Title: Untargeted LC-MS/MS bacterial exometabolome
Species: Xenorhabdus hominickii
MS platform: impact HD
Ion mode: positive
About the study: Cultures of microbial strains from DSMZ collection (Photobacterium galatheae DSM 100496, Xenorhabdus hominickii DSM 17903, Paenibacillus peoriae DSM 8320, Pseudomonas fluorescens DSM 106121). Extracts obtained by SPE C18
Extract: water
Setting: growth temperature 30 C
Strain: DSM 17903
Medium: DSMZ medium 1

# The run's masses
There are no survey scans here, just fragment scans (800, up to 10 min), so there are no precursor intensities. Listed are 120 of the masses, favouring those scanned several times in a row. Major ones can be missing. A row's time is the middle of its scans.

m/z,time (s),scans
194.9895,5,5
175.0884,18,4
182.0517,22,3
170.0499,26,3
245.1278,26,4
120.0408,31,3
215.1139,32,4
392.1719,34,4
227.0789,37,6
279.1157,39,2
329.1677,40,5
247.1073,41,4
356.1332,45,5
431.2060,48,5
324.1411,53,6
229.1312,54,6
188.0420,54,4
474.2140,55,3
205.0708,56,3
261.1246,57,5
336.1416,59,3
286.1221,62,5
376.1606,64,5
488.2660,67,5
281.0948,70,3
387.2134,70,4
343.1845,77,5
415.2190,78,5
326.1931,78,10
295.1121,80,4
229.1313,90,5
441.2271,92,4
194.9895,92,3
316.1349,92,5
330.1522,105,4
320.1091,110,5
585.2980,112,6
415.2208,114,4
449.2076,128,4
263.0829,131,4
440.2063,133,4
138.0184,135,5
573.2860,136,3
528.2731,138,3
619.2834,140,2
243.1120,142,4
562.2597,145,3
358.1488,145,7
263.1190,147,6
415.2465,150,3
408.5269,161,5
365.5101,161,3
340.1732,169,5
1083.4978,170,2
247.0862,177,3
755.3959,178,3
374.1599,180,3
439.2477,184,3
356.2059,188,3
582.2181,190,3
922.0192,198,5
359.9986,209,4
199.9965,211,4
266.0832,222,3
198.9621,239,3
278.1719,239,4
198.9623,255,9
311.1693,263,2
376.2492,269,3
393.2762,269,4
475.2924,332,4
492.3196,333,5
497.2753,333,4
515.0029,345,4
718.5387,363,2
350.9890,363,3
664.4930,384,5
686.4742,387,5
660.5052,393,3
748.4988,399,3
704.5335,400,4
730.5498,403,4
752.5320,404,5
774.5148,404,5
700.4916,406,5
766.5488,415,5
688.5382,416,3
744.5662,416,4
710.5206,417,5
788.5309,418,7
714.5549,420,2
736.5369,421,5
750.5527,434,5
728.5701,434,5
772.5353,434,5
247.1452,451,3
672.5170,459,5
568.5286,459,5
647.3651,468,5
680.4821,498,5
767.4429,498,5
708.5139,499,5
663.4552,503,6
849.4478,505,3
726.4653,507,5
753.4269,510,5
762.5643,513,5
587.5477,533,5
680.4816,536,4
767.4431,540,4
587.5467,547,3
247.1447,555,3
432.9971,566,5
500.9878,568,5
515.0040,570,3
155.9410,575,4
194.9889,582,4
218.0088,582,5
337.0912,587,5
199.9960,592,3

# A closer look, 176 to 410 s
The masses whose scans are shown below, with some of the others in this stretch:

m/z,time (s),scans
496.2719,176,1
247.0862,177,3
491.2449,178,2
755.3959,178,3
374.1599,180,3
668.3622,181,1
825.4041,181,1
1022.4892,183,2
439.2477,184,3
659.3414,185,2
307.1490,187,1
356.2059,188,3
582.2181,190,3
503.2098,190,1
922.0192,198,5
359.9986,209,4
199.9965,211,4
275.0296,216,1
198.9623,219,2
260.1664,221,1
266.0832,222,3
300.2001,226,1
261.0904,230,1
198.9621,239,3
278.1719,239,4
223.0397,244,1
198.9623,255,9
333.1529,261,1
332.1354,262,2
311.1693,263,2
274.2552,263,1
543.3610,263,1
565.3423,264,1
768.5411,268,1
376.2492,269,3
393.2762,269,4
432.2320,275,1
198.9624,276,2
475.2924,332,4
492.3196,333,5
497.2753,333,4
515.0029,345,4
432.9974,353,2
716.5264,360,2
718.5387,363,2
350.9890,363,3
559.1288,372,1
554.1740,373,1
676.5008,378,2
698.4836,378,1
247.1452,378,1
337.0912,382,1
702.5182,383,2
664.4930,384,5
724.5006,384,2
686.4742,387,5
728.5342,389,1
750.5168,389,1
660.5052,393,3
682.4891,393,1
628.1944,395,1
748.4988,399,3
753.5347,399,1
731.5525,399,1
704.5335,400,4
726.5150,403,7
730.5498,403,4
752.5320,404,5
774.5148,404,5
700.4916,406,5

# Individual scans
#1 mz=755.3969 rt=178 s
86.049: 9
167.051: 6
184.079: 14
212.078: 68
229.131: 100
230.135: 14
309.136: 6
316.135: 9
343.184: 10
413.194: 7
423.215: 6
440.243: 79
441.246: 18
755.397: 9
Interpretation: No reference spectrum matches. No confident formula.

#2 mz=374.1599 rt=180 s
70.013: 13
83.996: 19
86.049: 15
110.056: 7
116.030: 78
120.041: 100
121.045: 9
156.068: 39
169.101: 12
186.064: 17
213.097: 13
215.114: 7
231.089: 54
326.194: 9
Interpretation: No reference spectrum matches. No confident formula. Small ions: 169.101 C13H13+.

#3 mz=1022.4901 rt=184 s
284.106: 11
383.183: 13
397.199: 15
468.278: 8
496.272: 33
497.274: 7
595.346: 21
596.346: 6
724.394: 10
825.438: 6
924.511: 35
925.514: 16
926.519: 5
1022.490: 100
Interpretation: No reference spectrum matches. No confident formula. Mass differences fit H3PO4 to 924.511.

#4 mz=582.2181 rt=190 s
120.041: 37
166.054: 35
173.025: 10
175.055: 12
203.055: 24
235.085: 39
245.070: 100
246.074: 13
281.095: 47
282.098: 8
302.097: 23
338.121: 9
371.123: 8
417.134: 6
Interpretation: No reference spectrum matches. Tentative formulas, best first: C31H36NO8S+ 0.20.

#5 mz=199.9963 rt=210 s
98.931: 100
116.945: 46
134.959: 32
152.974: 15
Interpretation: Likely inorganic or metal-containing ion.

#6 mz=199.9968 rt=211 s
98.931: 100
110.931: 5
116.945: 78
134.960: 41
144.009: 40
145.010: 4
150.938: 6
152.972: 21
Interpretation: Likely inorganic or metal-containing ion.

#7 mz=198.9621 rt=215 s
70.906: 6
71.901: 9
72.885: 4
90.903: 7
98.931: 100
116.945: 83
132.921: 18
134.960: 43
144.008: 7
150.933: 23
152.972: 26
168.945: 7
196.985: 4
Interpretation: Likely inorganic or metal-containing ion.

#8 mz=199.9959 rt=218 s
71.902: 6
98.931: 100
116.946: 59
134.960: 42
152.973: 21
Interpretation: Likely inorganic or metal-containing ion.

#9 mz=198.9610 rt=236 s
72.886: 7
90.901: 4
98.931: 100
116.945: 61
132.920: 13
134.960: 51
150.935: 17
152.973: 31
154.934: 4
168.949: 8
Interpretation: Likely inorganic or metal-containing ion.

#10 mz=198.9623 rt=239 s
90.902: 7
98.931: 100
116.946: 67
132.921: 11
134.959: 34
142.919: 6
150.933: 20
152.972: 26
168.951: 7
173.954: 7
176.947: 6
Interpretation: Likely inorganic or metal-containing ion.

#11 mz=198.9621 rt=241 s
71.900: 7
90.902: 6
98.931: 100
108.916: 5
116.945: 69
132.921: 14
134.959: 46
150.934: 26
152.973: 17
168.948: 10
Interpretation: Likely inorganic or metal-containing ion.

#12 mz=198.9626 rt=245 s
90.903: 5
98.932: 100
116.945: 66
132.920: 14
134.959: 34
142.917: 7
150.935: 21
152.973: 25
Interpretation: Likely inorganic or metal-containing ion.

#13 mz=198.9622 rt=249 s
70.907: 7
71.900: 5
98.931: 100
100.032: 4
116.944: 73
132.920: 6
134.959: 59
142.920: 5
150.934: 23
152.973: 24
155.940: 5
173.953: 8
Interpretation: Likely inorganic or metal-containing ion.

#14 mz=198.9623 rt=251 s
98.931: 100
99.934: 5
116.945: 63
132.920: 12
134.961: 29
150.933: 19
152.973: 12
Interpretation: Likely inorganic or metal-containing ion.

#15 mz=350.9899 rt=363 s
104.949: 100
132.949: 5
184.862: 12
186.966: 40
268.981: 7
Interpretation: Likely inorganic or metal-containing ion.

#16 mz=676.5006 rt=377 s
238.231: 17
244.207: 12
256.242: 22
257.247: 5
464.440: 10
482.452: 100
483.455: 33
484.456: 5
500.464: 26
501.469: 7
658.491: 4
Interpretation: Ion formula probably C36H70NO10+.
Peak assignments: 244.207 = C17H26N+; 500.464 = C30H62NO4+ loss of C6H8O6; 658.491 = C36H68NO9+ loss of H2O

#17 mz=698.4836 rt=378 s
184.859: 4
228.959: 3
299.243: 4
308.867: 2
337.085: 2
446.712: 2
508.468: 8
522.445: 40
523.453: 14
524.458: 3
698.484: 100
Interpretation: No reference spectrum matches. Tentative formulas, best first: C38H68NO10+ 0.14.

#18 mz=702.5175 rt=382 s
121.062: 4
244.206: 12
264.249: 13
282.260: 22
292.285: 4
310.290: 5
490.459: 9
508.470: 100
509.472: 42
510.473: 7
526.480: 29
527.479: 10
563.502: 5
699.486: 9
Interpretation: Ion formula probably C38H72NO10+.
Peak assignments: 244.206 = C17H26N+; 490.459 = C32H60NO2+; 508.470 = C32H62NO3+ loss of C6H10O7; 526.480 = C32H64NO4+ loss of C6H8O6; 527.479 = C36H63O2+; 563.502 = C36H67O4+ loss of C2H5NO6

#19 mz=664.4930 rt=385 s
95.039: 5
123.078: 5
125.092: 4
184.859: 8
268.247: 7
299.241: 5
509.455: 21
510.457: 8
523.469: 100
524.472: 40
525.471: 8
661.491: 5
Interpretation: [M+H]+ of PE 30:0, C35H70NO8P (rule-based lipid annotation). Sum composition; the individual chains are not resolved.
Peak assignments: 509.455 = C32H61O4+ loss of C3H10NO4P; 523.469 = C33H63O4+ loss of C2H8NO4P

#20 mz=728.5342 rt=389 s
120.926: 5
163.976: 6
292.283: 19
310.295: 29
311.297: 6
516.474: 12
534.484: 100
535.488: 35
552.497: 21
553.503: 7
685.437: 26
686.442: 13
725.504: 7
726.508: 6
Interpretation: Tentatively the lipid HexCer 34:3;O4 (C40H73NO10, [M+H]+).
Peak assignments: 534.484 = C34H64NO3+ loss of C6H10O7; 552.497 = C34H66NO4+ loss of C6H8O6

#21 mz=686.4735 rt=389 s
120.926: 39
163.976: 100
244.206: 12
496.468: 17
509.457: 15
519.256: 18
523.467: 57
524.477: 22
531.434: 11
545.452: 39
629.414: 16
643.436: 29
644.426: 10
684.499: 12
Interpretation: Comes out with scan 19, and the two masses fit one molecule, C35H70NO8P, as [M+H]+ there and [M+Na]+ here. That would make the ion C35H70NNaO8P+.
Peak assignments: 545.452 = C33H62NaO4+ loss of C2H8NO4P; 629.414 = C32H63NaO8P+ loss of C3H7N; 643.436 = C33H65NaO8P+ loss of C2H5N; 644.426 = C32H64NNaO8P+ loss of C3H6

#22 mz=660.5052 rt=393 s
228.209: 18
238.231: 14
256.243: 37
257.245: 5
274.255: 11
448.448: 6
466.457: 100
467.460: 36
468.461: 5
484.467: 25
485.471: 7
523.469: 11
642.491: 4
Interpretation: Tentatively CCCCCCCCCCCCCC(=O)NC(COC1OC(C(=O)O)C(O)C(O)C1O)C(O)CCCCCCCCCCCCC or a related isomer (C36H69NO9, [M+H]+).
Ranked candidates for C36H69NO9 [M+H]+: CCCCCCCCCCCCCC(=O)NC(COC1OC(C(=O)O)C(O)C(O)C1O)C(O)CCCCCCCCCCCCC (0.34); CCCCCCCCCCCCCCCC(O)C(COC1OC(C(=O)O)C(O)C(O)C1O)NC(=O)CCCCCCCCCCC (in silico) (0.03); not listed (0.63)
Peak assignments: 274.255 = C19H32N+; 448.448 = C30H58NO+; 523.469 = C33H63O4+ loss of C3H7NO5; 642.491 = C36H68NO8+ loss of H2O

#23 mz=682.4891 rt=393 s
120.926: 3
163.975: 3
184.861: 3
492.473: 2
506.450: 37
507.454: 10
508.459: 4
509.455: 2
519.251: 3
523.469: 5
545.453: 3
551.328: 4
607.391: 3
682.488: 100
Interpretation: Elutes with scan 22, and together they fit one molecule, C36H69NO9, as [M+H]+ there and [M+Na]+ here. The ion is then C36H69NNaO9+.
Peak assignments: 506.450 = C30H61NNaO3+ loss of C6H8O6; 682.488 = precursor

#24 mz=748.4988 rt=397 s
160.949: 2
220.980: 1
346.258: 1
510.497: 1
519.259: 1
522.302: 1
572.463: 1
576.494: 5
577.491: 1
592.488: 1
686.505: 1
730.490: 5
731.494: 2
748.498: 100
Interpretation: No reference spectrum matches. No confident formula. Mass differences fit H2O to 730.490, C6H8O6 to 572.463.

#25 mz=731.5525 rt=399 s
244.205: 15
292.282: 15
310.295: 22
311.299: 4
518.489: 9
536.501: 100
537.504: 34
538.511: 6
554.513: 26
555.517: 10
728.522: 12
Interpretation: Tentatively CCCCCC=CCCCCCCCCCC(O)C(COC1OC(C(=O)O)C(O)C(O)C1O)NC(=O)C(O)CCCCCCCCCCCCC or a related isomer (C40H75NO10, [M+H]+). What was isolated is the M+1 isotope of that ion.

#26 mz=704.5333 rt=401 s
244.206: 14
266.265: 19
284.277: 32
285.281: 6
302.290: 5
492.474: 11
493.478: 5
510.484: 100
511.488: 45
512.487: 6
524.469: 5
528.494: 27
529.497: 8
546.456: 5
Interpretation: Tentatively Alpha-Galactouronosylceramide II, CCCCCCCCCCCCCCCC(O)C(COC1OC(C(=O)O)C(O)C(O)C1O)NC(=O)C(O)CCCCCCCCCCCC or a related isomer (C38H73NO10, [M+H]+). Likely class: Sphingolipids.
Ranked candidates for C38H73NO10 [M+H]+: Alpha-Galactouronosylceramide II, CCCCCCCCCCCCCCCC(O)C(COC1OC(C(=O)O)C(O)C(O)C1O)NC(=O)C(O)CCCCCCCCCCCC (0.34); CCCCCCCCCCCCCCC(O)C(O)C(COC1OC(C(=O)O)C(O)C(O)C1O)NC(=O)CCCCCCCCCCCCC (in silico) (0.05); not listed (0.61)
Peak assignments: 244.206 = C17H26N+; 492.474 = C32H62NO2+; 510.484 = C32H64NO3+ loss of C6H10O7; 524.469 = C32H62NO4+ loss of C6H12O6; 528.494 = C32H66NO4+ loss of C6H8O6

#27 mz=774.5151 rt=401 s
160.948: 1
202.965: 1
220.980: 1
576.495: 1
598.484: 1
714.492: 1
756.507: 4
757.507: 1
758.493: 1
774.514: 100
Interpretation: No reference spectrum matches. No confident formula. Mass differences fit C2H4O2 to 714.492, C6H8O6 to 598.484.

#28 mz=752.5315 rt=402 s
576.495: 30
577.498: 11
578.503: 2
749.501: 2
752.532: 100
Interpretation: Tentatively CCCCCC=CCCCCCCCCCC(O)C(COC1OC(C(=O)O)C(O)C(O)C1O)NC(=O)C(O)CCCCCCCCCCCCC or a related isomer (C40H75NO10, [M+Na]+). Another ion of the same compound would help confirm this.
Peak assignments: 576.495 = C34H67NNaO4+ loss of C6H8O6; 752.532 = precursor

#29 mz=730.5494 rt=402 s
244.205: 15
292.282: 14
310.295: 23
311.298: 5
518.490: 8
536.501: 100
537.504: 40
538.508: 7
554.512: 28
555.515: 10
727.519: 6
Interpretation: Elutes with scan 28, and the two masses fit one molecule, C40H75NO10, as [M+Na]+ there and [M+H]+ here. So this ion is probably C40H76NO10+.
Peak assignments: 244.205 = C17H26N+; 518.490 = C34H64NO2+; 536.501 = C34H66NO3+ loss of C6H10O7; 554.512 = C34H68NO4+ loss of C6H8O6

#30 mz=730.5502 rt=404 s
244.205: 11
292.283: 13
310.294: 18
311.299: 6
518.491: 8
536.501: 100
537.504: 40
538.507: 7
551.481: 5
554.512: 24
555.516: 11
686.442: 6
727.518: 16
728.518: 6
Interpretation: Elutes with scan 28, and the two masses fit one molecule, C40H75NO10, as [M+Na]+ there and [M+H]+ here. So this ion is probably C40H76NO10+.
Peak assignments: 244.205 = C17H26N+; 518.491 = C34H64NO2+; 536.501 = C34H66NO3+ loss of C6H10O7; 551.481 = C38H63O2+; 554.512 = C34H68NO4+ loss of C6H8O6

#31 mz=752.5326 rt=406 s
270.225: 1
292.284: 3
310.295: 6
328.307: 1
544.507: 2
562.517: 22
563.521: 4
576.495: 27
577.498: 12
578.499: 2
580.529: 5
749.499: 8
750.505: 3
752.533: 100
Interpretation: Tentatively CCCCCC=CCCCCCCCCCC(O)C(COC1OC(C(=O)O)C(O)C(O)C1O)NC(=O)C(O)CCCCCCCCCCCCC or a related isomer (C40H75NO10, [M+Na]+). Another ion of the same compound would help confirm this.
Peak assignments: 576.495 = C34H67NNaO4+ loss of C6H8O6; 752.533 = precursor

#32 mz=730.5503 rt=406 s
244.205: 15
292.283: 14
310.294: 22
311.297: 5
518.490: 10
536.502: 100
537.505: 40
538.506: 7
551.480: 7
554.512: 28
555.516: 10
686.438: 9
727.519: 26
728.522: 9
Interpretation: Elutes with scan 28, and together they fit one molecule, C40H75NO10, as [M+Na]+ there and [M+H]+ here. The ion is then C40H76NO10+.
Peak assignments: 244.205 = C17H26N+; 518.490 = C34H64NO2+; 536.502 = C34H66NO3+ loss of C6H10O7; 551.480 = C38H63O2+; 554.512 = C34H68NO4+ loss of C6H8O6

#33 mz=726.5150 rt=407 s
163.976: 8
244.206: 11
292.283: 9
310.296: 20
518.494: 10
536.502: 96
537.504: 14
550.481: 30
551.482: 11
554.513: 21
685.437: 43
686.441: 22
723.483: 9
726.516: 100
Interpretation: Comes out with scan 26, and together they fit one molecule, C38H73NO10, as [M+H]+ there and [M+Na]+ here. So this ion is probably C38H73NNaO10+.
Ranked candidates for C38H73NO10 [M+Na]+: Alpha-Galactouronosylceramide II, CCCCCCCCCCCCCCCC(O)C(COC1OC(C(=O)O)C(O)C(O)C1O)NC(=O)C(O)CCCCCCCCCCCC (0.24); CCCCCCCCCCCCCCC(O)C(O)C(COC1OC(C(=O)O)C(O)C(O)C1O)NC(=O)CCCCCCCCCCCCC (in silico) (0.05); not listed (0.71)
Peak assignments: 244.206 = C17H26N+; 550.481 = C32H65NNaO4+ loss of C6H8O6; 554.513 = C34H68NO4+ loss of C4H5NaO6; 726.516 = precursor

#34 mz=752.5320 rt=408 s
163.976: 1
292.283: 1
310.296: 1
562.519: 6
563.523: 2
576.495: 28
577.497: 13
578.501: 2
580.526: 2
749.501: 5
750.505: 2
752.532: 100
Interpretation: C40H75NNaO10+; most likely C40H75NO10 as [M+Na]+. No structure assigned. Another ion of the same compound would help confirm this.
Peak assignments: 576.495 = C34H67NNaO4+ loss of C6H8O6; 752.532 = precursor

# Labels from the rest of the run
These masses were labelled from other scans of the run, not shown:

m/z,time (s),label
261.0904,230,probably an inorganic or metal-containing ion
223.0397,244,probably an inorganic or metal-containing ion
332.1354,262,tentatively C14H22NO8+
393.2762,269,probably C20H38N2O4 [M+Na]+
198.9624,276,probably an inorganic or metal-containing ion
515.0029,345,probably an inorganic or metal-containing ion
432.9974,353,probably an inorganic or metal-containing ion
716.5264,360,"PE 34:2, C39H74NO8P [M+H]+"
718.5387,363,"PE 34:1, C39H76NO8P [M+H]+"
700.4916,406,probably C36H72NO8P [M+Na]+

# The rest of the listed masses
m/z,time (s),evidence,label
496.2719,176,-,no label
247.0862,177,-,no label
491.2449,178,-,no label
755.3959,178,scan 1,no label
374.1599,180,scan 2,no label
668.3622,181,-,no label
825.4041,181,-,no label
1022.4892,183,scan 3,no label
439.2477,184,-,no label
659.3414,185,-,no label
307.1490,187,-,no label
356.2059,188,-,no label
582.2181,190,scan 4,no label
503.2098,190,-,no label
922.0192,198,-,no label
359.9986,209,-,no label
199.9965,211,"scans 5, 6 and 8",probably an inorganic or metal-containing ion
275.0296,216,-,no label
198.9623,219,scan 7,probably an inorganic or metal-containing ion
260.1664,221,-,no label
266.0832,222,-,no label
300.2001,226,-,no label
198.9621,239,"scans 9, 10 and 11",probably an inorganic or metal-containing ion
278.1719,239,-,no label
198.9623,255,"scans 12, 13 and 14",probably an inorganic or metal-containing ion
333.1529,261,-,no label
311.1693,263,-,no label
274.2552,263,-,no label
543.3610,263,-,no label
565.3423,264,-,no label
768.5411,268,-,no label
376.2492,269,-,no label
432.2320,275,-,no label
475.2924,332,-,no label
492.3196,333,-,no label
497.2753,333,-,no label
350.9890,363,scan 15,probably an inorganic or metal-containing ion
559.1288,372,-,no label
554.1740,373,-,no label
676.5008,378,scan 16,tentatively C36H70NO10+
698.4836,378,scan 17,no label
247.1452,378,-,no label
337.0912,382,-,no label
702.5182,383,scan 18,tentatively C38H72NO10+
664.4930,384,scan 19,"PE 30:0, C35H70NO8P [M+H]+"
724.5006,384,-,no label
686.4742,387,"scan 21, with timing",probably [M+Na]+ of the molecule that gives 664.4930 (PE 30:0)
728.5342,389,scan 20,"tentatively HexCer 34:3;O4, C40H73NO10 [M+H]+"
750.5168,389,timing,probably [M+Na]+ of the molecule that gives 728.5342 (tentatively HexCer 34:3;O4)
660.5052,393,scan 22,"tentatively CCCCCCCCCCCCCC(=O)NC(COC1OC(C(=O)O)C(O)C(O)C1O)C(O)CCCCCCCCCCCCC or an isomer, C36H69NO9 [M+H]+"
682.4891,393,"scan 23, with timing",probably [M+Na]+ of the molecule that gives 660.5052 (C36H69NO9)
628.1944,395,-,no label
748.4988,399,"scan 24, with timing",probably [M+2Na-H]+ of the molecule that gives 704.5335 (tentatively Alpha-Galactouronosylceramide II or an isomer)
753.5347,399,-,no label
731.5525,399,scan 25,perhaps an isotope peak of C40H76NO10+
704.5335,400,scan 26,"tentatively Alpha-Galactouronosylceramide II or an isomer, C38H73NO10 [M+H]+"
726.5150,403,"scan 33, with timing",probably [M+Na]+ of the molecule that gives 704.5335 (tentatively Alpha-Galactouronosylceramide II or an isomer)
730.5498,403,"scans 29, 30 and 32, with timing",probably [M+H]+ of the molecule that gives 752.5320 (C40H75NO10)
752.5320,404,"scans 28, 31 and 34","tentatively CCCCCC=CCCCCCCCCCC(O)C(COC1OC(C(=O)O)C(O)C(O)C1O)NC(=O)C(O)CCCCCCCCCCCCC or an isomer, C40H75NO10 [M+Na]+"
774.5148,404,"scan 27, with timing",probably [M+2Na-H]+ of the molecule that gives 752.5320 (C40H75NO10)

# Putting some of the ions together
- At 384 s, 2 masses probably come from one molecule, PE 30:0 (C35H70NO8P): 664.4930 [M+H]+ and 686.4742 [M+Na]+.
- At 389 s, 2 masses probably come from one molecule, tentatively HexCer 34:3;O4 (C40H73NO10): 728.5342 [M+H]+ and 750.5168 [M+Na]+.
- At 393 s, 2 masses probably come from one molecule, tentatively CCCCCCCCCCCCCC(=O)NC(COC1OC(C(=O)O)C(O)C(O)C1O)C(O)CCCCCCCCCCCCC or an isomer (C36H69NO9): 660.5052 [M+H]+ and 682.4891 [M+Na]+.
- At 400 s, 3 masses probably come from one molecule, tentatively Alpha-Galactouronosylceramide II or an isomer (C38H73NO10): 704.5335 [M+H]+, 726.5150 [M+Na]+ and 748.4988 [M+2Na-H]+.
- At 404 s, 3 masses probably come from one molecule, tentatively CCCCCC=CCCCCCCCCCC(O)C(COC1OC(C(=O)O)C(O)C(O)C1O)NC(=O)C(O)CCCCCCCCCCCCC or an isomer (C40H75NO10): 752.5320 [M+Na]+, 730.5498 [M+H]+ and 774.5148 [M+2Na-H]+.